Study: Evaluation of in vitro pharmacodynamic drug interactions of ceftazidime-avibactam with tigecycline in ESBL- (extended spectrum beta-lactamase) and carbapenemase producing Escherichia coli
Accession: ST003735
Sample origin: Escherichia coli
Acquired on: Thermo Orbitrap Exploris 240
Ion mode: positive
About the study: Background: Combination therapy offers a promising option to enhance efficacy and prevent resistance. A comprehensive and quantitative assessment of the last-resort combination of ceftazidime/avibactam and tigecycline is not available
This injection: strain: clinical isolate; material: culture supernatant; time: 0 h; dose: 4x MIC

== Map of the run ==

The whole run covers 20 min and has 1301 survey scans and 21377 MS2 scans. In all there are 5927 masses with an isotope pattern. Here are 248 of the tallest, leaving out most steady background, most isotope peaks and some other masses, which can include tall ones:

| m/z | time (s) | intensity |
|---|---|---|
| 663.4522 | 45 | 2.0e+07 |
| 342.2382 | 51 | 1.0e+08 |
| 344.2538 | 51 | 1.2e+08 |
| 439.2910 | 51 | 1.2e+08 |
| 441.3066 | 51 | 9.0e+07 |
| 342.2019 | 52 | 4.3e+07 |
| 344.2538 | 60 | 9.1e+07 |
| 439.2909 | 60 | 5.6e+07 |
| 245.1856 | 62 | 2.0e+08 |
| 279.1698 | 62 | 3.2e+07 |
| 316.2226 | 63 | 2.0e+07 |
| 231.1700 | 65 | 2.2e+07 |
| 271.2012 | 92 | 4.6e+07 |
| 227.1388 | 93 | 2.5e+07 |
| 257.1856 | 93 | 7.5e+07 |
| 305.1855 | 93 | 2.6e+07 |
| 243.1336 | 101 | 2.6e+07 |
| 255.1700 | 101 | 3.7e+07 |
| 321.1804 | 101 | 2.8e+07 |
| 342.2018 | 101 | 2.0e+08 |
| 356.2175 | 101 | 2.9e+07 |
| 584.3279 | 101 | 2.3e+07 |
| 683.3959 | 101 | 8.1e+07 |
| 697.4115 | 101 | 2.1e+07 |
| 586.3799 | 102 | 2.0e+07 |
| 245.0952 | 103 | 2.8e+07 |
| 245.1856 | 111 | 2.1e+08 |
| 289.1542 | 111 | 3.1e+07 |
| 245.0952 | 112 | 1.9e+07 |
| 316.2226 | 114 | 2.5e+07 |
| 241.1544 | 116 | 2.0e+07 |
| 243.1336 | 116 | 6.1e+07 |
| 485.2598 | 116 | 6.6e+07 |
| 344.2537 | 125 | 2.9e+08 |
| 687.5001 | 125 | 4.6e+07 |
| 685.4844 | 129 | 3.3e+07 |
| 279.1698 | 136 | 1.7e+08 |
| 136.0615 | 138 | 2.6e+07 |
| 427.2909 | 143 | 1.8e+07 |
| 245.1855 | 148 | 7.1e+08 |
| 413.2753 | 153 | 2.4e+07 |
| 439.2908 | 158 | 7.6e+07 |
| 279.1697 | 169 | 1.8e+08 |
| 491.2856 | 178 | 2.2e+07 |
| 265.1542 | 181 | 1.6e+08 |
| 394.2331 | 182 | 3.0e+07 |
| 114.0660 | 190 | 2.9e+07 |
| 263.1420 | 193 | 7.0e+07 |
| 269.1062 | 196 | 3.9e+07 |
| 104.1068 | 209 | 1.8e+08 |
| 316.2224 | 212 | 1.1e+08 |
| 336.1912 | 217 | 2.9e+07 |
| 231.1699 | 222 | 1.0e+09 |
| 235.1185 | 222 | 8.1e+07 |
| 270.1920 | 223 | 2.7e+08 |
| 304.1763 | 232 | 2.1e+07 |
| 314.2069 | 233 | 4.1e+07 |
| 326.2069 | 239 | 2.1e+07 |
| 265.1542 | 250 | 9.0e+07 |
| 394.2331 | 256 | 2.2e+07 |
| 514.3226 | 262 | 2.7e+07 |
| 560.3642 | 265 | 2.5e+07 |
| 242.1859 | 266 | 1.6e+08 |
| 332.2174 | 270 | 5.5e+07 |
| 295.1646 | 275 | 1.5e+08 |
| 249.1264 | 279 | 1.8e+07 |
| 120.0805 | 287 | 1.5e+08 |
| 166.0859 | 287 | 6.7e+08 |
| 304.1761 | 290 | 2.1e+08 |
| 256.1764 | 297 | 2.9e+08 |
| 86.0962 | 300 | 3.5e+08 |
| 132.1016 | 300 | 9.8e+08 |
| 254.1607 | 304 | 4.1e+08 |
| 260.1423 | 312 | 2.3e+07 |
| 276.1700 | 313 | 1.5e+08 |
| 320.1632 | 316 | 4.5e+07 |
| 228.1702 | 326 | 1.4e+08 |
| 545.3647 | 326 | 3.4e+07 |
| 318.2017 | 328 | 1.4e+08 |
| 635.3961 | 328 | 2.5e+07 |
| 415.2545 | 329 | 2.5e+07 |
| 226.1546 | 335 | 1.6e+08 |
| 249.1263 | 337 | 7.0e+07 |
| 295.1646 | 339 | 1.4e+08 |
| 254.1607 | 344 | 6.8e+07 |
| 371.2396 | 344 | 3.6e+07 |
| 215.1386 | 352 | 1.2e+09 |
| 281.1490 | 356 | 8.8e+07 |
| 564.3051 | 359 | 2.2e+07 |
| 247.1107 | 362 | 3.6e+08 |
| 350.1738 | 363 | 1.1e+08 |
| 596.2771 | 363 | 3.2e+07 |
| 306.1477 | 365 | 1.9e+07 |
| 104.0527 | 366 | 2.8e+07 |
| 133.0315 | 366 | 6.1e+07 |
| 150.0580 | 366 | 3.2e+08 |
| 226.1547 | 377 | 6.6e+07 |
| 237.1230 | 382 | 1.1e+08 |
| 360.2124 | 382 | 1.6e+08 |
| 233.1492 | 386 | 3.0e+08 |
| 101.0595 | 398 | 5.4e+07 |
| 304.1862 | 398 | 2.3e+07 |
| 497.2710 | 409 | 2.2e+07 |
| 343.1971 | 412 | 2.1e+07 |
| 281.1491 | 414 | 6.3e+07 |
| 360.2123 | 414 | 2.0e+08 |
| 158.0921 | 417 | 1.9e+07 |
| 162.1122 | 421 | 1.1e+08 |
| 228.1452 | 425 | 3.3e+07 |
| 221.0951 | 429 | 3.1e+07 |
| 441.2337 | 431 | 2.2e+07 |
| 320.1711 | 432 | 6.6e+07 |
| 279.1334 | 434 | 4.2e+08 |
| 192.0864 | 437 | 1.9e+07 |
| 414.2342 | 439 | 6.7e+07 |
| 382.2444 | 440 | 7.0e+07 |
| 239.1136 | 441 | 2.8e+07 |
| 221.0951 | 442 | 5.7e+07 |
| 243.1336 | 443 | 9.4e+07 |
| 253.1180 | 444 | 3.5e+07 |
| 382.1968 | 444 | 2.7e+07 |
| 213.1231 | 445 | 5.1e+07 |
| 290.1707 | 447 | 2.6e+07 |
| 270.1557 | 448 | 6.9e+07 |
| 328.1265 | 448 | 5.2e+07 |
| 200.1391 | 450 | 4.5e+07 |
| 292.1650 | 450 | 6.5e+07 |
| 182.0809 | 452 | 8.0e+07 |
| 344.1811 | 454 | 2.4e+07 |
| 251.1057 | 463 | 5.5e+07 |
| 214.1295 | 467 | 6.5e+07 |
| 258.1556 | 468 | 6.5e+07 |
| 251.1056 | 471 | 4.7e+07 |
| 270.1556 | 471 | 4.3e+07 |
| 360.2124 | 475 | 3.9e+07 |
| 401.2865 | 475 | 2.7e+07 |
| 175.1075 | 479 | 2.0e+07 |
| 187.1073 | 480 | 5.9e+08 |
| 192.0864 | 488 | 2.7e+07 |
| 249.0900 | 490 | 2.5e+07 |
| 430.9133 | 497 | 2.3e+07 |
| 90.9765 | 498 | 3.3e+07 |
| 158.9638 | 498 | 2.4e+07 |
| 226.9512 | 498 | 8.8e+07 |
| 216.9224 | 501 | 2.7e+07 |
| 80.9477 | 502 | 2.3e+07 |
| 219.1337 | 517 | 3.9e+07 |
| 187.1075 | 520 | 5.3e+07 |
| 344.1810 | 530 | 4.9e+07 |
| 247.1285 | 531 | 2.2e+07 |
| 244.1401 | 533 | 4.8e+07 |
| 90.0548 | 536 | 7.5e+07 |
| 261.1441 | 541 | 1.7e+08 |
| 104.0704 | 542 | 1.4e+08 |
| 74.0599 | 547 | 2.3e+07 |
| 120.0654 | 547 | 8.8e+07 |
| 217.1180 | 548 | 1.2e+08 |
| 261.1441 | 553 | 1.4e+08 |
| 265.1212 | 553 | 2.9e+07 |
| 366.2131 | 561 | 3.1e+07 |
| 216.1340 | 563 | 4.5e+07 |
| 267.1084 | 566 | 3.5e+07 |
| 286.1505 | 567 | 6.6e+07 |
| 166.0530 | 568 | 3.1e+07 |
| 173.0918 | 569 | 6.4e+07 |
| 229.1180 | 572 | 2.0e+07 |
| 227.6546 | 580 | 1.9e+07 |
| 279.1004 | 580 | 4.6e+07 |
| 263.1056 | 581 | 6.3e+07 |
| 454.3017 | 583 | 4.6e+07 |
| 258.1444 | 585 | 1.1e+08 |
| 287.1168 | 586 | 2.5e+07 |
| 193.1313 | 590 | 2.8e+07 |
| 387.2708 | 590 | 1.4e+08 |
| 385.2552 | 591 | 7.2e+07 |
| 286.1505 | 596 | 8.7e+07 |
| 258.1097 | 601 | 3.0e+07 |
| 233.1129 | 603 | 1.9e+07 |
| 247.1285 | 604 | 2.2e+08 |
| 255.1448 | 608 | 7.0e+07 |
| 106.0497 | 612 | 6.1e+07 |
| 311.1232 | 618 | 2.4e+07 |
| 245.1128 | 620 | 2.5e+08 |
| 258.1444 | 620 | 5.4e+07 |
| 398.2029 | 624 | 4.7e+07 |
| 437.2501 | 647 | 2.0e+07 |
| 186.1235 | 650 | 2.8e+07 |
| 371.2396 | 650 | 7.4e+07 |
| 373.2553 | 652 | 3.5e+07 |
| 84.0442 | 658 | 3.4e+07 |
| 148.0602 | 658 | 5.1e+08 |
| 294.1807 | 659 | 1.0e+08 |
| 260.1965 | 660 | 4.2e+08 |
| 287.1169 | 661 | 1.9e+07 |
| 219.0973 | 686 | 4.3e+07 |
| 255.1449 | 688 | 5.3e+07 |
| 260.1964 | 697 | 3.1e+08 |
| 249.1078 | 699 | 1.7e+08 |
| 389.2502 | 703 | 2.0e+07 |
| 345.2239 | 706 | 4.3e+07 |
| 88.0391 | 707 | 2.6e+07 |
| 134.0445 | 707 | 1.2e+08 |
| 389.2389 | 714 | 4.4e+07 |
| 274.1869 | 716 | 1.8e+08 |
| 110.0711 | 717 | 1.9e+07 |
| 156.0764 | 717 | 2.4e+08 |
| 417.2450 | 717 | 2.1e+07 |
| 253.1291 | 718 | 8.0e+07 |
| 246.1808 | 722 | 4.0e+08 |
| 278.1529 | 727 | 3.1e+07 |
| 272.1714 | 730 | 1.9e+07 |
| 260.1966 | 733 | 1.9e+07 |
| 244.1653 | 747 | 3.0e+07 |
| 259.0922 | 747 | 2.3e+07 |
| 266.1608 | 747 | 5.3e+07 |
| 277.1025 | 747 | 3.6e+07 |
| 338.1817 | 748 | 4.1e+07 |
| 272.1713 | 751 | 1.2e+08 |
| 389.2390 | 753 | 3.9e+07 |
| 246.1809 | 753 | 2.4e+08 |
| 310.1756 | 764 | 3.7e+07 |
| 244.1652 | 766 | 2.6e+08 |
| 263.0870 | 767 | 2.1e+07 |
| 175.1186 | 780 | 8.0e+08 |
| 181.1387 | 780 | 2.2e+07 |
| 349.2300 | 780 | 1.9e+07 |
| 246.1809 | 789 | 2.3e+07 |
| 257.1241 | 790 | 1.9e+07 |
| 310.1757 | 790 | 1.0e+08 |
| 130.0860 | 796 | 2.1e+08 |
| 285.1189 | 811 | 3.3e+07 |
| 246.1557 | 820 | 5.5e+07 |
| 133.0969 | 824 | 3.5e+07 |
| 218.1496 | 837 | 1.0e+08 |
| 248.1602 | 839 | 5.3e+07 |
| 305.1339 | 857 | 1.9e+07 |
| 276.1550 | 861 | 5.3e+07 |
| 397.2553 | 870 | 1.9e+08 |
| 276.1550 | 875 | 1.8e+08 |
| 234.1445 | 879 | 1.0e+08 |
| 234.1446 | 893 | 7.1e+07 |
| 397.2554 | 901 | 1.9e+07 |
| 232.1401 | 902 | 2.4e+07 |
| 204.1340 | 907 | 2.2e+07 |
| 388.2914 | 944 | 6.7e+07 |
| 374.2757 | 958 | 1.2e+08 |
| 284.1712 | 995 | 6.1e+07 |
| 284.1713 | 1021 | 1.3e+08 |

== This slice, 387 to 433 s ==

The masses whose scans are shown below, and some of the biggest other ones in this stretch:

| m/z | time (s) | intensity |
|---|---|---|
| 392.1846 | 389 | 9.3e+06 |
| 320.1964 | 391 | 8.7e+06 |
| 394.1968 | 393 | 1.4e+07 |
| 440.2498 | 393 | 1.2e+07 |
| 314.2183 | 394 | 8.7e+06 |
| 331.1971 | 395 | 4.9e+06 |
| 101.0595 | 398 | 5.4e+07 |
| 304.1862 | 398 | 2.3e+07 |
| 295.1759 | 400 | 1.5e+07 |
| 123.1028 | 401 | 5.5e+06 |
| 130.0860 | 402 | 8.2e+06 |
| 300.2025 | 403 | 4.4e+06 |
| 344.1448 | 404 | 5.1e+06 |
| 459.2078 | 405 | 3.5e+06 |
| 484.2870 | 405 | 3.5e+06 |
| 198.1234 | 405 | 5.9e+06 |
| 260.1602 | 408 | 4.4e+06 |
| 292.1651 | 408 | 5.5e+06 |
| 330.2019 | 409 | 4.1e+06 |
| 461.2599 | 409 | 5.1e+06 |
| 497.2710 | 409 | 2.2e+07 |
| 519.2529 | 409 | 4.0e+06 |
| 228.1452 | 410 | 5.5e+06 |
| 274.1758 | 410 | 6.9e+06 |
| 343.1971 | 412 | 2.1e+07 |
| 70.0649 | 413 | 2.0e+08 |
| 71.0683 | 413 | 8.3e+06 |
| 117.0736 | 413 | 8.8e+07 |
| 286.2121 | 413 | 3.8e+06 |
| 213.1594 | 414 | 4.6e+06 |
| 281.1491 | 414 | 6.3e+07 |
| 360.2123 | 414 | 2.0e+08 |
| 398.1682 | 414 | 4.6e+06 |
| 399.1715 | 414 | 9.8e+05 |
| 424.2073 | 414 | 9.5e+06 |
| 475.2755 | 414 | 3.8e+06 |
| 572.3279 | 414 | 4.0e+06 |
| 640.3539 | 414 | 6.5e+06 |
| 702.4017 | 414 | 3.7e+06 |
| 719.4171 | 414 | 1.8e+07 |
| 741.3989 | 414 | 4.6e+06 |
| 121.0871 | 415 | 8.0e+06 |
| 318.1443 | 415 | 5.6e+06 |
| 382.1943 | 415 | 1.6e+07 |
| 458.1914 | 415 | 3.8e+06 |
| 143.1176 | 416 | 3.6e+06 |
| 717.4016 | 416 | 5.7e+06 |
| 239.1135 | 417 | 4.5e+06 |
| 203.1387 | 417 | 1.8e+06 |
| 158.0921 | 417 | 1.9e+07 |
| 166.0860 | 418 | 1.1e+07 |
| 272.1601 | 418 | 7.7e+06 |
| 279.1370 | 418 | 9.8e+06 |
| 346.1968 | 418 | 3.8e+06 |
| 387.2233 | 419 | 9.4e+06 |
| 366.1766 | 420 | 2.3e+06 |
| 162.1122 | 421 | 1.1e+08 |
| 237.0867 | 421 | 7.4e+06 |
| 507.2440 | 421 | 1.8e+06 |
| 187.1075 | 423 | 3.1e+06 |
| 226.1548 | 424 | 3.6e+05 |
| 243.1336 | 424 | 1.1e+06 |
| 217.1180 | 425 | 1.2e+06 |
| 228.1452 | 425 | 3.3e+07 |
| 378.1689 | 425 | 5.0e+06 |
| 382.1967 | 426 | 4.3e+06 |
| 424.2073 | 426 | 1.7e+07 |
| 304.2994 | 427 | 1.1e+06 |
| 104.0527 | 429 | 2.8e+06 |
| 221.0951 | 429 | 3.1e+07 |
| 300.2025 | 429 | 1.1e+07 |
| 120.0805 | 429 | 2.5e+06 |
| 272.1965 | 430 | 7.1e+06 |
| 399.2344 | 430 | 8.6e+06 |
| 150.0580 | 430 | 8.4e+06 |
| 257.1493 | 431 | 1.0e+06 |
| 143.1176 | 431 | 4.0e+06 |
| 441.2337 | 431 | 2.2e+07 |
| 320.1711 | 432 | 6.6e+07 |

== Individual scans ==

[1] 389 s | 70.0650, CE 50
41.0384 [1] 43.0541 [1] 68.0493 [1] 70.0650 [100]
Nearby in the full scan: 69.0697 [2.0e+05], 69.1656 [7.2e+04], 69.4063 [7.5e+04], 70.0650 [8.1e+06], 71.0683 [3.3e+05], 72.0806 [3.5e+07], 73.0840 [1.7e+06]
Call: Composition C4H8N+; not identified further. May be an in-source fragment. Estimated probability 0.99.
Annotated peaks:
70.0650: C4H8N+ precursor
43.0541: C3H7+ loss of HCN
41.0384: C3H5+ loss of CH3N

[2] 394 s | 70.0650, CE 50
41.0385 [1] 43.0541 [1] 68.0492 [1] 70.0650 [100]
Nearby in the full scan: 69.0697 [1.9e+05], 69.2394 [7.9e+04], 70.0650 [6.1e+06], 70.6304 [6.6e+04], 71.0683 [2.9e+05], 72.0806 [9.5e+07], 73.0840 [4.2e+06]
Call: Composition C4H8N+; not identified further. Estimated probability 0.99.
Annotated peaks:
70.0650: C4H8N+ precursor
43.0541: C3H7+ loss of HCN
41.0385: C3H5+ loss of CH3N

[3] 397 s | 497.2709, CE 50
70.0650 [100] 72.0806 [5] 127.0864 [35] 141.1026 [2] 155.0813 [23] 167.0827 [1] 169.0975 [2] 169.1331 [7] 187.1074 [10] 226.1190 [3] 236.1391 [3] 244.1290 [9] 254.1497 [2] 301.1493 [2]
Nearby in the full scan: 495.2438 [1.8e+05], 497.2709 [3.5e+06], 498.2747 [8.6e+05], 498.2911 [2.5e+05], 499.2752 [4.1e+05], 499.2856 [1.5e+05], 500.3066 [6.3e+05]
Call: [M+H]+ of C22H36N6O7; a weak lead is CC(NC(=O)C1CCCN1C(=O)CNC(=O)C(NC(=O)C1CCCN1C(=O)CN)C(C)C)C(=O)O or something close to it. Estimated probability 0.55.
Annotated peaks:
244.1290: C10H18N3O4+
187.1074: C8H15N2O3+
169.1331: C9H17N2O+
155.0813: C7H11N2O2+
127.0864: C6H11N2O+
72.0806: C4H10N+
70.0650: C4H8N+

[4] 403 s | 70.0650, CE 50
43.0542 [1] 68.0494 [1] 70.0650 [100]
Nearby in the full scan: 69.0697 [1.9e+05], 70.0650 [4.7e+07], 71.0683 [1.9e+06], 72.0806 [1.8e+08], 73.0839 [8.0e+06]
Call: Composition C4H8N+; not identified further. Estimated probability 0.99.
Annotated peaks:
70.0650: C4H8N+ precursor
43.0542: C3H7+ loss of HCN

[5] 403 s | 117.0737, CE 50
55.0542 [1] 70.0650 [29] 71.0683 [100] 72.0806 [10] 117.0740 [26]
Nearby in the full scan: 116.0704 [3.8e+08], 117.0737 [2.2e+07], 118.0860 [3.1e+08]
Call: Composition C5H10NO2+; not identified further. What was isolated is the M+1 isotope of that ion.

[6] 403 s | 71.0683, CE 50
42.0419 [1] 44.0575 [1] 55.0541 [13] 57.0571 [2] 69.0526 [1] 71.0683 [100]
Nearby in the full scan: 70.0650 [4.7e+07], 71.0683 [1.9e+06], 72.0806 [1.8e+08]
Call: Composition C4H8N+; not identified further. What was isolated is the M+1 isotope of that ion.

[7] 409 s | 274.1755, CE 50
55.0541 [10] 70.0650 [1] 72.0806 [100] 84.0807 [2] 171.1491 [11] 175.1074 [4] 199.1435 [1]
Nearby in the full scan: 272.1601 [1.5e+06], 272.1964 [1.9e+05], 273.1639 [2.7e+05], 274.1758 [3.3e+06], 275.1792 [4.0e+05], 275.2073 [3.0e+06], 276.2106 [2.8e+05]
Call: [M+H]+ of C12H23N3O4; a weak lead is Val-Val-Gly, CC(C)C(N)C(=O)NC(C(=O)NCC(=O)O)C(C)C or something close to it. Estimated probability 0.60.
Annotated peaks:
171.1491: C9H19N2O+
72.0806: C4H10N+
55.0541: C4H7+

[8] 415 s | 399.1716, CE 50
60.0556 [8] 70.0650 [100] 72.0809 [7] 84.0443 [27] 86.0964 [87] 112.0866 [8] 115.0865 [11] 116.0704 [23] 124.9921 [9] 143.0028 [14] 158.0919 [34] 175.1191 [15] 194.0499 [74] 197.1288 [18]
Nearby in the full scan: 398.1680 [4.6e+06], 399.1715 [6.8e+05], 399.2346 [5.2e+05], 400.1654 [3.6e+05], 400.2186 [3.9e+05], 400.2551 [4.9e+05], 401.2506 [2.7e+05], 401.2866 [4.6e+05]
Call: Ion formula probably C19H23F3N3O3+. What was isolated is the M+1 isotope of that ion. Estimated probability 0.67.

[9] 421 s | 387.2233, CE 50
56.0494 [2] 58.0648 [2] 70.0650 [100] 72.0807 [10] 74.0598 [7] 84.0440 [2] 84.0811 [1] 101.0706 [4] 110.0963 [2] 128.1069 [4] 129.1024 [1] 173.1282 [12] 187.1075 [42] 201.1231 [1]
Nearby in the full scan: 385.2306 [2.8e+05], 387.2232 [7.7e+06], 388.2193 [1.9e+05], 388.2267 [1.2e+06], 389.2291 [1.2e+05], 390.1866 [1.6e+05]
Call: Likely formula C17H30N4O6 ([M+H]+, ion C17H31N4O6+). Estimated probability 1.00.
Chance of each structure for C17H30N4O6 [M+H]+:
CC(NC(=O)C1CCCN1C(=O)C(NC(=O)C(N)C(C)O)C(C)C)C(=O)O (in silico) (0.18)
CC(C)C(NC(=O)C(N)C(C)O)C(=O)N1CCCC1C(=O)N(C)CC(=O)O (0.06)
not listed (0.76)
Annotated peaks:
187.1075: C8H15N2O3+
173.1282: C8H17N2O2+
128.1069: C7H14NO+
74.0598: C3H8NO+
72.0807: C4H10N+
70.0650: C4H8N+

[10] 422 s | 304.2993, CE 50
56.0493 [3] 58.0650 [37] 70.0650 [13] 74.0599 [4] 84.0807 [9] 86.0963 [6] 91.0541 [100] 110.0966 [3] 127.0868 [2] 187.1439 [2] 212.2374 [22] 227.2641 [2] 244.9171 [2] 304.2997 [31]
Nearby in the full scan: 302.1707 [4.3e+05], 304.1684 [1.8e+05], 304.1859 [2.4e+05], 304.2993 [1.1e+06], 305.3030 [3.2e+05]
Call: [M]+ of C21H38N: Benzododecinium, CCCCCCCCCCCC[N+](C)(C)Cc1ccccc1, or an isomer much like it. Estimated probability 0.95.
Annotated peaks:
304.2997: C21H38N+ precursor
212.2374: C14H30N+ loss of C7H8
91.0541: C7H7+
86.0963: C5H12N+
84.0807: C5H10N+
70.0650: C4H8N+
58.0650: C3H8N+

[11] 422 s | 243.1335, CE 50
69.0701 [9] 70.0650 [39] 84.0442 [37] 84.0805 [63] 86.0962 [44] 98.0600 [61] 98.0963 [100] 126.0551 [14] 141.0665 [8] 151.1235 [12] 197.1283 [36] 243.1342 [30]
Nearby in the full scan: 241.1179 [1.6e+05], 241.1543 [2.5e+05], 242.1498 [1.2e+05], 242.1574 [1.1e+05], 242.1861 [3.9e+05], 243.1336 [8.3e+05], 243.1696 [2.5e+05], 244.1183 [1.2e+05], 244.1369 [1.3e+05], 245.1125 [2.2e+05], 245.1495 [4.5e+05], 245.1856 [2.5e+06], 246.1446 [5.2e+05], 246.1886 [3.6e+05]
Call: Composition C11H19N2O4+; not identified further. Estimated probability 0.99.
Annotated peaks:
243.1342: C11H19N2O4+ precursor
197.1283: C10H17N2O2+ loss of CH2O2
151.1235: C9H15N2+ loss of C2H4O4
141.0665: C6H9N2O2+
126.0551: C6H8NO2+
98.0963: C6H12N+
98.0600: C5H8NO+
86.0962: C5H12N+
84.0805: C5H10N+
84.0442: C4H6NO+
70.0650: C4H8N+
69.0701: C5H9+

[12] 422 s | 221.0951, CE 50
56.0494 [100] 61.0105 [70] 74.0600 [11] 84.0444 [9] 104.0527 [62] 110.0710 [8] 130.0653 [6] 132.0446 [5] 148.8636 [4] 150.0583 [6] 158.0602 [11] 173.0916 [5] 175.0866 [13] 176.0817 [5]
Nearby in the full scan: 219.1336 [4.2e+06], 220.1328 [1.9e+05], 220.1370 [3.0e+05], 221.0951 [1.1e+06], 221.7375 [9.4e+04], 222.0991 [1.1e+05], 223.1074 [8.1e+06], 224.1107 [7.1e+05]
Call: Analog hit: Methionine | CSCCC(N)C(=O)O | [M+H]+ | delta +71.0371 | +C3H5NO. Likely C8H16N2O3S, observed as [M+H]+. Most simply an alanine-size residue added, position undetermined. Treat the relationship as a lead only.
Annotated peaks:
173.0916: C7H13N2O3+ loss of CH4S
104.0527: C4H10NS+
84.0444: C4H6NO+
61.0105: C2H5S+
56.0494: C3H6N+

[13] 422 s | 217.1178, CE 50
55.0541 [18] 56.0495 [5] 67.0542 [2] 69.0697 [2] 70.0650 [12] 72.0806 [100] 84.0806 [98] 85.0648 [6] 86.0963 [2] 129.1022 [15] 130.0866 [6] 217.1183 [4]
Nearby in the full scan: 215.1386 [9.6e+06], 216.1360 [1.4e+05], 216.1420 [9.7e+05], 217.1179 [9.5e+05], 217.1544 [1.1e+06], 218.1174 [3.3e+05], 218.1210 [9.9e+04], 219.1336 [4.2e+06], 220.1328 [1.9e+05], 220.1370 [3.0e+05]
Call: Likely formula C9H16N2O4 ([M+H]+, ion C9H17N2O4+). Estimated probability 0.96.
Chance of each structure for C9H16N2O4 [M+H]+:
2,5-Bis(acetylamino)pentanoic acid, CC(=O)NCCCC(NC(C)=O)C(=O)O (0.05)
6-acetamido-2-formamidohexanoic acid, CC(=O)NCCCCC(NC=O)C(=O)O (0.04)
6-amino-2-(2-oxopropanoylamino)hexanoic acid, CC(=O)C(=O)NC(CCCCN)C(=O)O (in silico) (0.03)
2-acetamido-6-formamidohexanoic acid, CC(=O)NC(CCCCNC=O)C(=O)O (in silico) (0.03)
not listed (0.85)
Annotated peaks:
217.1183: C9H17N2O4+ precursor
130.0866: C6H12NO2+ loss of C3H5NO2
129.1022: C6H13N2O+ loss of C3H4O3
85.0648: C5H9O+
84.0806: C5H10N+
72.0806: C4H10N+
70.0650: C4H8N+
56.0495: C3H6N+
55.0541: C4H7+

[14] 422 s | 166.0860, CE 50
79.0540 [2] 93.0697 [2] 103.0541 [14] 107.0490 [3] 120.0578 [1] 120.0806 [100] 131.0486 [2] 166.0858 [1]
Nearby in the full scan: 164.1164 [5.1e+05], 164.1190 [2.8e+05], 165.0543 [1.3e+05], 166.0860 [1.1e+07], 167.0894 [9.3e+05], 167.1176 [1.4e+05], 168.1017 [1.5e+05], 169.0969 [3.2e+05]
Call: Putatively Phenylalanine (C9H11NO2, [M+H]+): NC(Cc1ccccc1)C(=O)O.
Annotated peaks:
166.0858: C9H12NO2+ precursor
131.0486: C9H7O+ loss of H2O + NH3
120.0806: C8H10N+ loss of CH2O2
107.0490: C7H7O+ loss of C2H5NO
103.0541: C8H7+ loss of CH5NO2
93.0697: C7H9+ loss of C2H3NO2
79.0540: C6H7+ loss of C3H5NO2

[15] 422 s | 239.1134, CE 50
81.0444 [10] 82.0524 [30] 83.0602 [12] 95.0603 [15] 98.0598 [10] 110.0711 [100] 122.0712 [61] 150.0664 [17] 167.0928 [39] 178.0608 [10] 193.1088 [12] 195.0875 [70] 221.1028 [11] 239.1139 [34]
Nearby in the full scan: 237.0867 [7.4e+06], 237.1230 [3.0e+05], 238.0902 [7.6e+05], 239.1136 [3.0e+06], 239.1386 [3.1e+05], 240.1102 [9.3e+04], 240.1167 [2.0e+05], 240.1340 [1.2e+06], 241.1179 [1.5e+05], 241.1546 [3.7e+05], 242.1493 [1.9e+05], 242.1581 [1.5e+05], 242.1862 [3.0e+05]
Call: Composition C10H15N4O3+; not identified further. May be an in-source fragment. Estimated probability 0.99.
Annotated peaks:
239.1139: C10H15N4O3+ precursor
221.1028: C10H13N4O2+ loss of H2O
195.0875: C8H11N4O2+ loss of C2H4O
193.1088: C9H13N4O+ loss of CH2O2
178.0608: C8H8N3O2+ loss of C2H7NO
167.0928: C7H11N4O+ loss of C3H4O2
150.0664: C7H8N3O+ loss of C3H7NO2
122.0712: C6H8N3+
110.0711: C5H8N3+
98.0598: C5H8NO+
95.0603: C5H7N2+
83.0602: C4H7N2+
81.0444: C4H5N2+

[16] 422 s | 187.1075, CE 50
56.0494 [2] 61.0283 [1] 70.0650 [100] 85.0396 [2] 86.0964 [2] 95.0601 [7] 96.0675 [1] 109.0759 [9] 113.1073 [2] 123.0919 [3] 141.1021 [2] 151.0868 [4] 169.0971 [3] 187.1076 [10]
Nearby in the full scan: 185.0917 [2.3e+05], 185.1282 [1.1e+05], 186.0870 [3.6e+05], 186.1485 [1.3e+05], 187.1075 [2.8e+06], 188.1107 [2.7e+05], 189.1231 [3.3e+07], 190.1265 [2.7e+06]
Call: Composition C8H15N2O3+; not identified further. May be an in-source fragment. Estimated probability 1.00.
Annotated peaks:
187.1076: C8H15N2O3+ precursor
109.0759: C6H9N2+ loss of C2H6O3
95.0601: C5H7N2+ loss of C3H8O3
70.0650: C4H8N+

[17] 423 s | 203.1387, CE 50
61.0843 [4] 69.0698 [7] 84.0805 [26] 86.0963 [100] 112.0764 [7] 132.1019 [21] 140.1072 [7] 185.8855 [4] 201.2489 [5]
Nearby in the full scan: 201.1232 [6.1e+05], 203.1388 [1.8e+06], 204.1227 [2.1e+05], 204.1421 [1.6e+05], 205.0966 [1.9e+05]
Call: Likely formula C9H18N2O3 ([M+H]+, ion C9H19N2O3+). Estimated probability 0.95. Class: Carboxylic acids and derivatives.
Chance of each structure for C9H18N2O3 [M+H]+:
Ala-Ile, CCC(C)C(NC(=O)C(C)N)C(=O)O (0.23)
Ala-Leu, CC(C)CC(NC(=O)C(C)N)C(=O)O (0.04)
not listed (0.73)
Annotated peaks:
140.1072: C8H14NO+ loss of CH5NO2
132.1019: C6H14NO2+ loss of C3H5NO
112.0764: C6H10NO+ loss of C3H9NO2
86.0963: C5H12N+
84.0805: C5H10N+
69.0698: C5H9+

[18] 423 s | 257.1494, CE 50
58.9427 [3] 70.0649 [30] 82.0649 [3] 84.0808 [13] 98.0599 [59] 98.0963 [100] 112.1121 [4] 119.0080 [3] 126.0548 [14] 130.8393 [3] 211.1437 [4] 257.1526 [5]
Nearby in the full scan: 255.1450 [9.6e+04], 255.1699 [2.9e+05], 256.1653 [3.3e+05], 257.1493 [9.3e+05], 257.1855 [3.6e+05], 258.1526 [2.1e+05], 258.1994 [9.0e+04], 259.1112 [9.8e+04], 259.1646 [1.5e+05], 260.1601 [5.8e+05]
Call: Likely formula C12H20N2O4 ([M+H]+, ion C12H21N2O4+). Estimated probability 0.76.
Chance of each structure for C12H20N2O4 [M+H]+:
CCC(C)C(NC(=O)CN1CCCC1=O)C(=O)O (0.10)
CC(C)CC(NC(=O)C1CCCN1C=O)C(=O)O (in silico) (0.06)
CCC(C)C(NC(=O)C1CCCN1C=O)C(=O)O (in silico) (0.05)
CC(C)CC(NC(=O)CN1CCCC1=O)C(=O)O (0.03)
not listed (0.76)
Annotated peaks:
126.0548: C6H8NO2+
112.1121: C7H14N+
98.0963: C6H12N+
98.0599: C5H8NO+
84.0808: C5H10N+
70.0649: C4H8N+

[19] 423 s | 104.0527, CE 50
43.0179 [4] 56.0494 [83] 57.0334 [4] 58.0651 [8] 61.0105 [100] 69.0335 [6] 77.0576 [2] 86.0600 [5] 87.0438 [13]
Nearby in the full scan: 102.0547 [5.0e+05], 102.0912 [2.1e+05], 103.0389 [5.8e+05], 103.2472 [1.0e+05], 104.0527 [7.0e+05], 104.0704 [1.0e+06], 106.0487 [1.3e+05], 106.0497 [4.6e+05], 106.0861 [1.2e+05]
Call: Elutes with scan 12, which has this ion among its fragments, so it may be a piece broken off in the ion source. From this scan alone: Likely formula C4H9NS ([M+H]+, ion C4H10NS+). Estimated probability 0.94.
Chance of each structure for C4H9NS [M+H]+:
CSCCC=N (in silico) (0.17)
1-(methylsulfanylmethyl)aziridine, CSCN1CC1 (0.10)
N-(methylsulfanylmethyl)ethenamine, C=CNCSC (0.05)
not listed (0.68)
Annotated peaks:
61.0105: C2H5S+ loss of C2H5N
58.0651: C3H8N+ loss of CH2S
56.0494: C3H6N+ loss of CH4S

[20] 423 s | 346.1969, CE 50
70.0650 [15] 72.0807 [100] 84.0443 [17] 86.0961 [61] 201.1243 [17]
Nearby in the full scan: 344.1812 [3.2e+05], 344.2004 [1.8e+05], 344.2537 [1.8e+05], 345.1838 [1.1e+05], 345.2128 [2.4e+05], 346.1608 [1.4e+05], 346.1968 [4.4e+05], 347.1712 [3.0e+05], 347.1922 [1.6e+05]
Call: Likely formula C15H27N3O6 ([M+H]+, ion C15H28N3O6+). Estimated probability 0.99.
Annotated peaks:
86.0961: C5H12N+
84.0443: C4H6NO+
72.0807: C4H10N+
70.0650: C4H8N+

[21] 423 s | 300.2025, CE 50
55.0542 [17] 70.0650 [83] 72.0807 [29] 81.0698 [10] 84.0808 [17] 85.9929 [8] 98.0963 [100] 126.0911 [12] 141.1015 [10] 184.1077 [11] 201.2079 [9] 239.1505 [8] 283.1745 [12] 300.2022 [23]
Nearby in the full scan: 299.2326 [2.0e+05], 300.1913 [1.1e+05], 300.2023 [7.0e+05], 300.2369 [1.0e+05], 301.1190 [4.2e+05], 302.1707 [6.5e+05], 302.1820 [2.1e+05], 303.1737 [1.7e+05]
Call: Likely formula C13H25N5O3 ([M+H]+, ion C13H26N5O3+). Estimated probability 0.76.
Annotated peaks:
300.2022: C13H26N5O3+ precursor
239.1505: C11H19N4O2+ loss of C2H7NO
201.2079: C10H25N4+ loss of C3HNO3
184.1077: C8H14N3O2+
141.1015: C7H13N2O+
126.0911: C7H12NO+
98.0963: C6H12N+
84.0808: C5H10N+
81.0698: C6H9+
72.0807: C4H10N+
70.0650: C4H8N+
55.0542: C4H7+

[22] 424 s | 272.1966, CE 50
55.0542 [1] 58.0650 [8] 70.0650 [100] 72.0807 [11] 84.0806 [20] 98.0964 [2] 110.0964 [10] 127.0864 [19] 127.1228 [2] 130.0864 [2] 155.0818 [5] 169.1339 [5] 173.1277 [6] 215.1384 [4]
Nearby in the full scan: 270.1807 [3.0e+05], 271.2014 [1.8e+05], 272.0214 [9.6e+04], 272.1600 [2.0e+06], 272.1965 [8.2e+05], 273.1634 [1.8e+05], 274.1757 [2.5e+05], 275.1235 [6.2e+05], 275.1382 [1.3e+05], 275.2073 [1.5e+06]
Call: Likely formula C13H25N3O3 ([M+H]+, ion C13H26N3O3+). Estimated probability 0.91.
Annotated peaks:
215.1384: C10H19N2O3+ loss of C3H7N
173.1277: C8H17N2O2+ loss of C5H9NO
169.1339: C9H17N2O+
155.0818: C7H11N2O2+
127.0864: C6H11N2O+
110.0964: C7H12N+
84.0806: C5H10N+
72.0807: C4H10N+
70.0650: C4H8N+
58.0650: C3H8N+

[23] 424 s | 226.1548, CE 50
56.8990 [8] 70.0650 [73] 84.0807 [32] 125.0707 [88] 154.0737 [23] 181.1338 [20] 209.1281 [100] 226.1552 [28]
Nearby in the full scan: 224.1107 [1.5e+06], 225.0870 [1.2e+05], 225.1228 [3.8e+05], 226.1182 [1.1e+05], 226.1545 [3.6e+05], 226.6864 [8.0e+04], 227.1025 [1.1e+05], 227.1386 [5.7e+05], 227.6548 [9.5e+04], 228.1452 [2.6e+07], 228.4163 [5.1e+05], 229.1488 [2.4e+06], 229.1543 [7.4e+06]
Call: Likely formula C11H19N3O2 ([M+H]+, ion C11H20N3O2+). Estimated probability 0.83.
Annotated peaks:
226.1552: C11H20N3O2+ precursor
209.1281: C11H17N2O2+ loss of NH3
181.1338: C10H17N2O+ loss of CH3NO
154.0737: C7H10N2O2+•
125.0707: C6H9N2O+
84.0807: C5H10N+
70.0650: C4H8N+

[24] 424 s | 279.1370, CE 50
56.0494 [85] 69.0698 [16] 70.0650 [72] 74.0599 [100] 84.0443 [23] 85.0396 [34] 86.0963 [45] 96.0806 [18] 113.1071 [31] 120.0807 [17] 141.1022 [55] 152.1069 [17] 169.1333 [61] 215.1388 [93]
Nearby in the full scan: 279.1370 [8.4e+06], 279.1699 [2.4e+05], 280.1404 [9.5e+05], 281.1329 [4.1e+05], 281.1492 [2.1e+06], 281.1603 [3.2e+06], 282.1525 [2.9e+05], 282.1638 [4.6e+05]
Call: Likely formula C11H22N2O4S ([M+H]+, ion C11H23N2O4S+). Estimated probability 0.99.
Annotated peaks:
215.1388: C10H19N2O3+ loss of CH4OS
169.1333: C9H17N2O+
152.1069: C9H14NO+
141.1022: C7H13N2O+
120.0807: C8H10N+
113.1071: C6H13N2+
96.0806: C6H10N+
86.0963: C5H12N+
85.0396: C3H5N2O+
84.0443: C4H6NO+
74.0599: C3H8NO+
70.0650: C4H8N+
69.0698: C5H9+
56.0494: C3H6N+

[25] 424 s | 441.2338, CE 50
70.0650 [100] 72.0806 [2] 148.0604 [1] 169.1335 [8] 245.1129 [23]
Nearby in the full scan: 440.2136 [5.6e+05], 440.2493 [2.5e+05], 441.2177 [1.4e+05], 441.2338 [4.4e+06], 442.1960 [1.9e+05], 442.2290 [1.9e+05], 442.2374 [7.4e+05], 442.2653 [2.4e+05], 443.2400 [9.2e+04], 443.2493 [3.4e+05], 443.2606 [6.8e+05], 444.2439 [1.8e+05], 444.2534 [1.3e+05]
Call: Likely formula C20H32N4O7 ([M+H]+, ion C20H33N4O7+). Estimated probability 1.00.
Chance of each structure for C20H32N4O7 [M+H]+:
CC(C)C(NC(=O)C1CCCN1)C(=O)N1CCCC1C(=O)NC(CCC(=O)O)C(=O)O (in silico) (0.16)
CC(C)C(N)C(=O)N1CCCC1C(=O)N1CCCC1C(=O)NC(CCC(=O)O)C(=O)O (in silico) (0.03)
not listed (0.81)
Annotated peaks:
245.1129: C10H17N2O5+
169.1335: C9H17N2O+
70.0650: C4H8N+

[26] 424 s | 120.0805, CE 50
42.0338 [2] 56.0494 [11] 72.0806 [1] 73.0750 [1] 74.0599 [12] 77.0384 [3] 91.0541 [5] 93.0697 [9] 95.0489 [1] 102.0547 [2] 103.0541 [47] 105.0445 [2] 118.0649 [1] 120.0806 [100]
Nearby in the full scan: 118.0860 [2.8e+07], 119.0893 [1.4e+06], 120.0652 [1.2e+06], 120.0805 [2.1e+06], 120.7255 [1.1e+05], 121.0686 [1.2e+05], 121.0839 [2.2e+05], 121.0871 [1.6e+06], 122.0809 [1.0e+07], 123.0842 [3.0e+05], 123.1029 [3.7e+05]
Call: Composition C8H10N+; not identified further. May be an in-source fragment. Estimated probability 1.00.
Annotated peaks:
120.0806: C8H10N+ precursor
103.0541: C8H7+ loss of NH3
93.0697: C7H9+ loss of HCN
91.0541: C7H7+ loss of CH3N
77.0384: C6H5+ loss of C2H5N
56.0494: C3H6N+ loss of C5H4
42.0338: C2H4N+ loss of C6H6

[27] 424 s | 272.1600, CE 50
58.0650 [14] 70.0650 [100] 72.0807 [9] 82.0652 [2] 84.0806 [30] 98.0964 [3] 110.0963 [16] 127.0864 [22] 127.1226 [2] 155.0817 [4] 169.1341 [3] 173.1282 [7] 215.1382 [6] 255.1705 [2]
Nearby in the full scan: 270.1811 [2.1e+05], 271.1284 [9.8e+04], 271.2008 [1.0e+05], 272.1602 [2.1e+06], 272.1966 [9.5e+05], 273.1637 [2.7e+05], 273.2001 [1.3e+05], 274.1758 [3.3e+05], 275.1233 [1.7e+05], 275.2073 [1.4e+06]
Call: Likely formula C12H21N3O4 ([M+H]+, ion C12H22N3O4+). Estimated probability 0.98.
Annotated peaks:
215.1382: C10H19N2O3+ loss of C2H3NO
173.1282: C8H17N2O2+ loss of C4H5NO2
155.0817: C7H11N2O2+
127.0864: C6H11N2O+
110.0963: C7H12N+
84.0806: C5H10N+
72.0807: C4H10N+
70.0650: C4H8N+
58.0650: C3H8N+

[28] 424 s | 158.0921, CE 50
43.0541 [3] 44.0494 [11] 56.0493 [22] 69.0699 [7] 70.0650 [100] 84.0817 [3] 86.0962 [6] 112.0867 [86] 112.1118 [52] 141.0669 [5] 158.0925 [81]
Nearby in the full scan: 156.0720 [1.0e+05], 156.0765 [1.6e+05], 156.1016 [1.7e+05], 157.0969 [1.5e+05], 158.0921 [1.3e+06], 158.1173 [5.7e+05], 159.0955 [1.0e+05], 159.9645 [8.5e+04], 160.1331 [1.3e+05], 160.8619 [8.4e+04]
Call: Likely formula C6H11N3O2 ([M+H]+, ion C6H12N3O2+). Estimated probability 0.95.
Chance of each structure for C6H11N3O2 [M+H]+:
2-amino-5-(cyanoamino)pentanoic acid, N#CNCCCC(N)C(=O)O (0.18)
NC1=NCCCC(C(=O)O)N1 (0.18)
2-amino-2-(propyliminomethylimino)acetic acid, CCCN=CN=C(N)C(=O)O (0.04)
not listed (0.60)
Annotated peaks:
158.0925: C6H12N3O2+ precursor
112.0867: C5H10N3+ loss of CH2O2
86.0962: C5H12N+ loss of CN2O2
70.0650: C4H8N+ loss of C2H4N2O2
69.0699: C5H9+ loss of CH3N3O2
56.0493: C3H6N+
44.0494: C2H6N+

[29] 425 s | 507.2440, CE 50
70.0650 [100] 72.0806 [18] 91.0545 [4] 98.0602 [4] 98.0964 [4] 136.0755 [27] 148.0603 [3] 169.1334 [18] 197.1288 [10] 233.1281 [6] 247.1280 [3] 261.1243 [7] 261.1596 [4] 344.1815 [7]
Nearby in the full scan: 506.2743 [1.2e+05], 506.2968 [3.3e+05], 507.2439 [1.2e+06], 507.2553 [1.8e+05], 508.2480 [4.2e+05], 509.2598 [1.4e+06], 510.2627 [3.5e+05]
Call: Likely formula C24H34N4O8 ([M+H]+, ion C24H35N4O8+). Estimated probability 1.00.
Chance of each structure for C24H34N4O8 [M+H]+:
CC(C)C(NC(=O)C1CCCN1C(=O)C(N)Cc1ccc(O)cc1)C(=O)NC(CCC(=O)O)C(=O)O (in silico) (0.21)
not listed (0.79)
Annotated peaks:
344.1815: C15H26N3O6+
233.1281: C13H17N2O2+
197.1288: C10H17N2O2+
169.1334: C9H17N2O+
136.0755: C8H10NO+
98.0964: C6H12N+
98.0602: C5H8NO+
91.0545: C7H7+
72.0806: C4H10N+
70.0650: C4H8N+

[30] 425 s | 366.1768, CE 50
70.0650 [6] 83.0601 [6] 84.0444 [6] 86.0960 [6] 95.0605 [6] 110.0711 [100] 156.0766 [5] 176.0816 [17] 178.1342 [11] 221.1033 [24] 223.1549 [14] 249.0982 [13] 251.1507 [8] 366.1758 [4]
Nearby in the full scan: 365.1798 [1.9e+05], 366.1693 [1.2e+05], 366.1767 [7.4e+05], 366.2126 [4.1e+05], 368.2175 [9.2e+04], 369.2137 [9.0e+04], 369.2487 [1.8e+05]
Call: Composition C16H24N5O5+; not identified further. Estimated probability 1.00.
Annotated peaks:
366.1758: C16H24N5O5+ precursor
251.1507: C12H19N4O2+
249.0982: C11H13N4O3+
223.1549: C11H19N4O+
221.1033: C10H13N4O2+
178.1342: C10H16N3+
176.0816: C9H10N3O+
156.0766: C6H10N3O2+
110.0711: C5H8N3+
95.0605: C5H7N2+
86.0960: C5H12N+
84.0444: C4H6NO+
83.0601: C4H7N2+
70.0650: C4H8N+

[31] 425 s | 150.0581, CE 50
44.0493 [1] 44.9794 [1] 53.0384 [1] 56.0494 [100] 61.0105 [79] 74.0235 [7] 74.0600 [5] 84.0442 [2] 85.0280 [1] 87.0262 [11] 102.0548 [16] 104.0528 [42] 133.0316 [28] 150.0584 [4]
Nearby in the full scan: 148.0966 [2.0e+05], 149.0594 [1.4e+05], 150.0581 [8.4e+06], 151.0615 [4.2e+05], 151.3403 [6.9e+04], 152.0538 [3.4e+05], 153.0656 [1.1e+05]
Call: Putatively Methionine (C5H11NO2S, [M+H]+): CSCCC(N)C(=O)O.
Annotated peaks:
150.0584: C5H12NO2S+ precursor
133.0316: C5H9O2S+ loss of NH3
104.0528: C4H10NS+ loss of CH2O2
102.0548: C4H8NO2+ loss of CH4S
87.0262: C4H7S+ loss of CH5NO2
85.0280: C4H5O2+
84.0442: C4H6NO+
74.0600: C3H8NO+ loss of C2H4OS
74.0235: C2H4NO2+ loss of C3H8S
61.0105: C2H5S+ loss of C3H7NO2
56.0494: C3H6N+ loss of C2H6O2S

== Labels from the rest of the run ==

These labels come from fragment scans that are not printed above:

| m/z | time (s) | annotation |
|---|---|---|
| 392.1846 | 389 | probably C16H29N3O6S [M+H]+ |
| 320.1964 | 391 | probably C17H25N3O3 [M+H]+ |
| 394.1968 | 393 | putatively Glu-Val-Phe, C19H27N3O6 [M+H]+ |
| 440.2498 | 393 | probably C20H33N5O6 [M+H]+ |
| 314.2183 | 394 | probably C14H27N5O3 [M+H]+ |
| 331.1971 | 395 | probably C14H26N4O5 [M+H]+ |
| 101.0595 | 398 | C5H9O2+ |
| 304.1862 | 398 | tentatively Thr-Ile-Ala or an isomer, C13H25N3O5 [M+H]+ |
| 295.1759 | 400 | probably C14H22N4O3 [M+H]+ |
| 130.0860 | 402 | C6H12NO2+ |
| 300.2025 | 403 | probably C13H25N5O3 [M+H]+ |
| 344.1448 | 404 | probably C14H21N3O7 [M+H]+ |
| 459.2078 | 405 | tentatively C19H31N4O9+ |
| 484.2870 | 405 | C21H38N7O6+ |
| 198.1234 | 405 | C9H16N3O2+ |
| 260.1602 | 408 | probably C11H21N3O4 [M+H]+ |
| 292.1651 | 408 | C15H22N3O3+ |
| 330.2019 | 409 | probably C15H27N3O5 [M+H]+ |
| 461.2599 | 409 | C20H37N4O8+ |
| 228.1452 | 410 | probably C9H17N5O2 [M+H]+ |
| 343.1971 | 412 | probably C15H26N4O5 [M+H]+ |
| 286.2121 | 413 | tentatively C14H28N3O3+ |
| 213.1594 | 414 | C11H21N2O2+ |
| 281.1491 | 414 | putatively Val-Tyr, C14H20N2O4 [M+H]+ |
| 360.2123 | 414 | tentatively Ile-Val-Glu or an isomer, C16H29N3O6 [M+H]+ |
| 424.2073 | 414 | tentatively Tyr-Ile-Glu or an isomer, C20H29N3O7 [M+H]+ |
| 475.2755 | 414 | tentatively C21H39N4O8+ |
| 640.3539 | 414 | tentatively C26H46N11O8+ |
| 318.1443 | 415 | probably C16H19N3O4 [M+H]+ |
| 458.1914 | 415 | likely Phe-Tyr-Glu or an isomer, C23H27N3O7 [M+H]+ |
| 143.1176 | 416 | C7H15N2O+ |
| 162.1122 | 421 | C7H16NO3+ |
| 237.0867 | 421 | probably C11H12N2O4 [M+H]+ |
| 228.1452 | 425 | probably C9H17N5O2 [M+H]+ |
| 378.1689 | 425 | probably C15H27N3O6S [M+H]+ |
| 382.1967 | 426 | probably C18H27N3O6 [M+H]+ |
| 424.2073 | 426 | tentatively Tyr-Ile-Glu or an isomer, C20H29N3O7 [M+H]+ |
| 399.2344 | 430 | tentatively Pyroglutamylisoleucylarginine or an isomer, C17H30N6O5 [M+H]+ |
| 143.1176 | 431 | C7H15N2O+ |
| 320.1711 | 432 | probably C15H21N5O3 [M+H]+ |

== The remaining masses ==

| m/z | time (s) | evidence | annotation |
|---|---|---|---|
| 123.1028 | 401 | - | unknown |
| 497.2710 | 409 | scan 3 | tentatively CC(NC(=O)C1CCCN1C(=O)CNC(=O)C(NC(=O)C1CCCN1C(=O)CN)C(C)C)C(=O)O or an isomer, C22H36N6O7 [M+H]+ |
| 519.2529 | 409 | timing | probably [M+Na]+ of the molecule that gives 497.2710 (C22H36N6O7) |
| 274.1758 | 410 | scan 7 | tentatively Val-Val-Gly or an isomer, C12H23N3O4 [M+H]+ |
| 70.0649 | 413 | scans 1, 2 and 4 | C4H8N+ |
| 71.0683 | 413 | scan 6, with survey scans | probably an isotope peak of 70.0649 |
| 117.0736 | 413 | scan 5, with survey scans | probably an isotope peak of 116.0703 |
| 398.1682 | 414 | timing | probably [M+K]+ of the molecule that gives 360.2123 (tentatively Ile-Val-Glu or an isomer) |
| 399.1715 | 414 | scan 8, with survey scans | probably an isotope peak of 398.1682 |
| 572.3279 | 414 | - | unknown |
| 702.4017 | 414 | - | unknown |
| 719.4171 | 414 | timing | probably [2M+H]+ of the molecule that gives 360.2123 (tentatively Ile-Val-Glu or an isomer) |
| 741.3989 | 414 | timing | probably [2M+Na]+ of the molecule that gives 360.2123 (tentatively Ile-Val-Glu or an isomer) |
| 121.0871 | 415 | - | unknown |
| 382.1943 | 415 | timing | probably [M+Na]+ of the molecule that gives 360.2123 (tentatively Ile-Val-Glu or an isomer) |
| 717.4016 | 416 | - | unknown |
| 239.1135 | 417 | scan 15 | C10H15N4O3+ |
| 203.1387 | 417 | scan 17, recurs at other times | probably C9H18N2O3 [M+H]+ (perhaps background, or a peak's tail) |
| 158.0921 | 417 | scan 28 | probably C6H11N3O2 [M+H]+ |
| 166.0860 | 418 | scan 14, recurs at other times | putatively Phenylalanine, C9H11NO2 [M+H]+ (perhaps background, or a peak's tail) |
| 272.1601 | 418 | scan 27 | probably C12H21N3O4 [M+H]+ |
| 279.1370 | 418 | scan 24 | probably C11H22N2O4S [M+H]+ |
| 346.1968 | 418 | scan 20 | probably C15H27N3O6 [M+H]+ |
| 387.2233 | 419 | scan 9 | probably C17H30N4O6 [M+H]+ |
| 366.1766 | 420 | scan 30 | C16H24N5O5+ |
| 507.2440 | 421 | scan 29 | probably C24H34N4O8 [M+H]+ |
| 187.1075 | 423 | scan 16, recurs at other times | C8H15N2O3+ (perhaps background, or a peak's tail) |
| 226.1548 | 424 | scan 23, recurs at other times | probably C11H19N3O2 [M+H]+ (perhaps background, or a peak's tail) |
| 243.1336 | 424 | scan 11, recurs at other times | C11H19N2O4+ (perhaps background, or a peak's tail) |
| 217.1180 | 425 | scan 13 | probably C9H16N2O4 [M+H]+ |
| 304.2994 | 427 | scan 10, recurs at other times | Benzododecinium or an isomer, C21H38N [M]+, usually a lab contaminant (perhaps background, or a peak's tail) |
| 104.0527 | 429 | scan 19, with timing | C4H10NS+, probably an in-source fragment of the molecule that gives 221.0951 (C8H16N2O3S) |
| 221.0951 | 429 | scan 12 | probably C8H16N2O3S [M+H]+ |
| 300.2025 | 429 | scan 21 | probably C13H25N5O3 [M+H]+ |
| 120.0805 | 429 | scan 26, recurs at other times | C8H10N+ (perhaps background, or a peak's tail) |
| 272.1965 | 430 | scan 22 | probably C13H25N3O3 [M+H]+ |
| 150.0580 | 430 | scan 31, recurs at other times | putatively Methionine, C5H11NO2S [M+H]+ (perhaps background, or a peak's tail) |
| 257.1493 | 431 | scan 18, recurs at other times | probably C12H20N2O4 [M+H]+ (perhaps background, or a peak's tail) |
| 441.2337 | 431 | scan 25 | probably C20H32N4O7 [M+H]+ |

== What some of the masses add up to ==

- At 409 s, 2 masses probably come from one molecule, tentatively CC(NC(=O)C1CCCN1C(=O)CNC(=O)C(NC(=O)C1CCCN1C(=O)CN)C(C)C)C(=O)O or an isomer (C22H36N6O7): 497.2710 [M+H]+ and 519.2529 [M+Na]+.
- At 414 s, 5 masses probably come from one molecule, tentatively Ile-Val-Glu or an isomer (C16H29N3O6): 360.2123 [M+H]+, 382.1943 [M+Na]+, 398.1682 [M+K]+, 719.4171 [2M+H]+ and 741.3989 [2M+Na]+.
- At 429 s, 2 masses probably come from one molecule, C8H16N2O3S: 221.0951 [M+H]+ and 104.0527 fragment.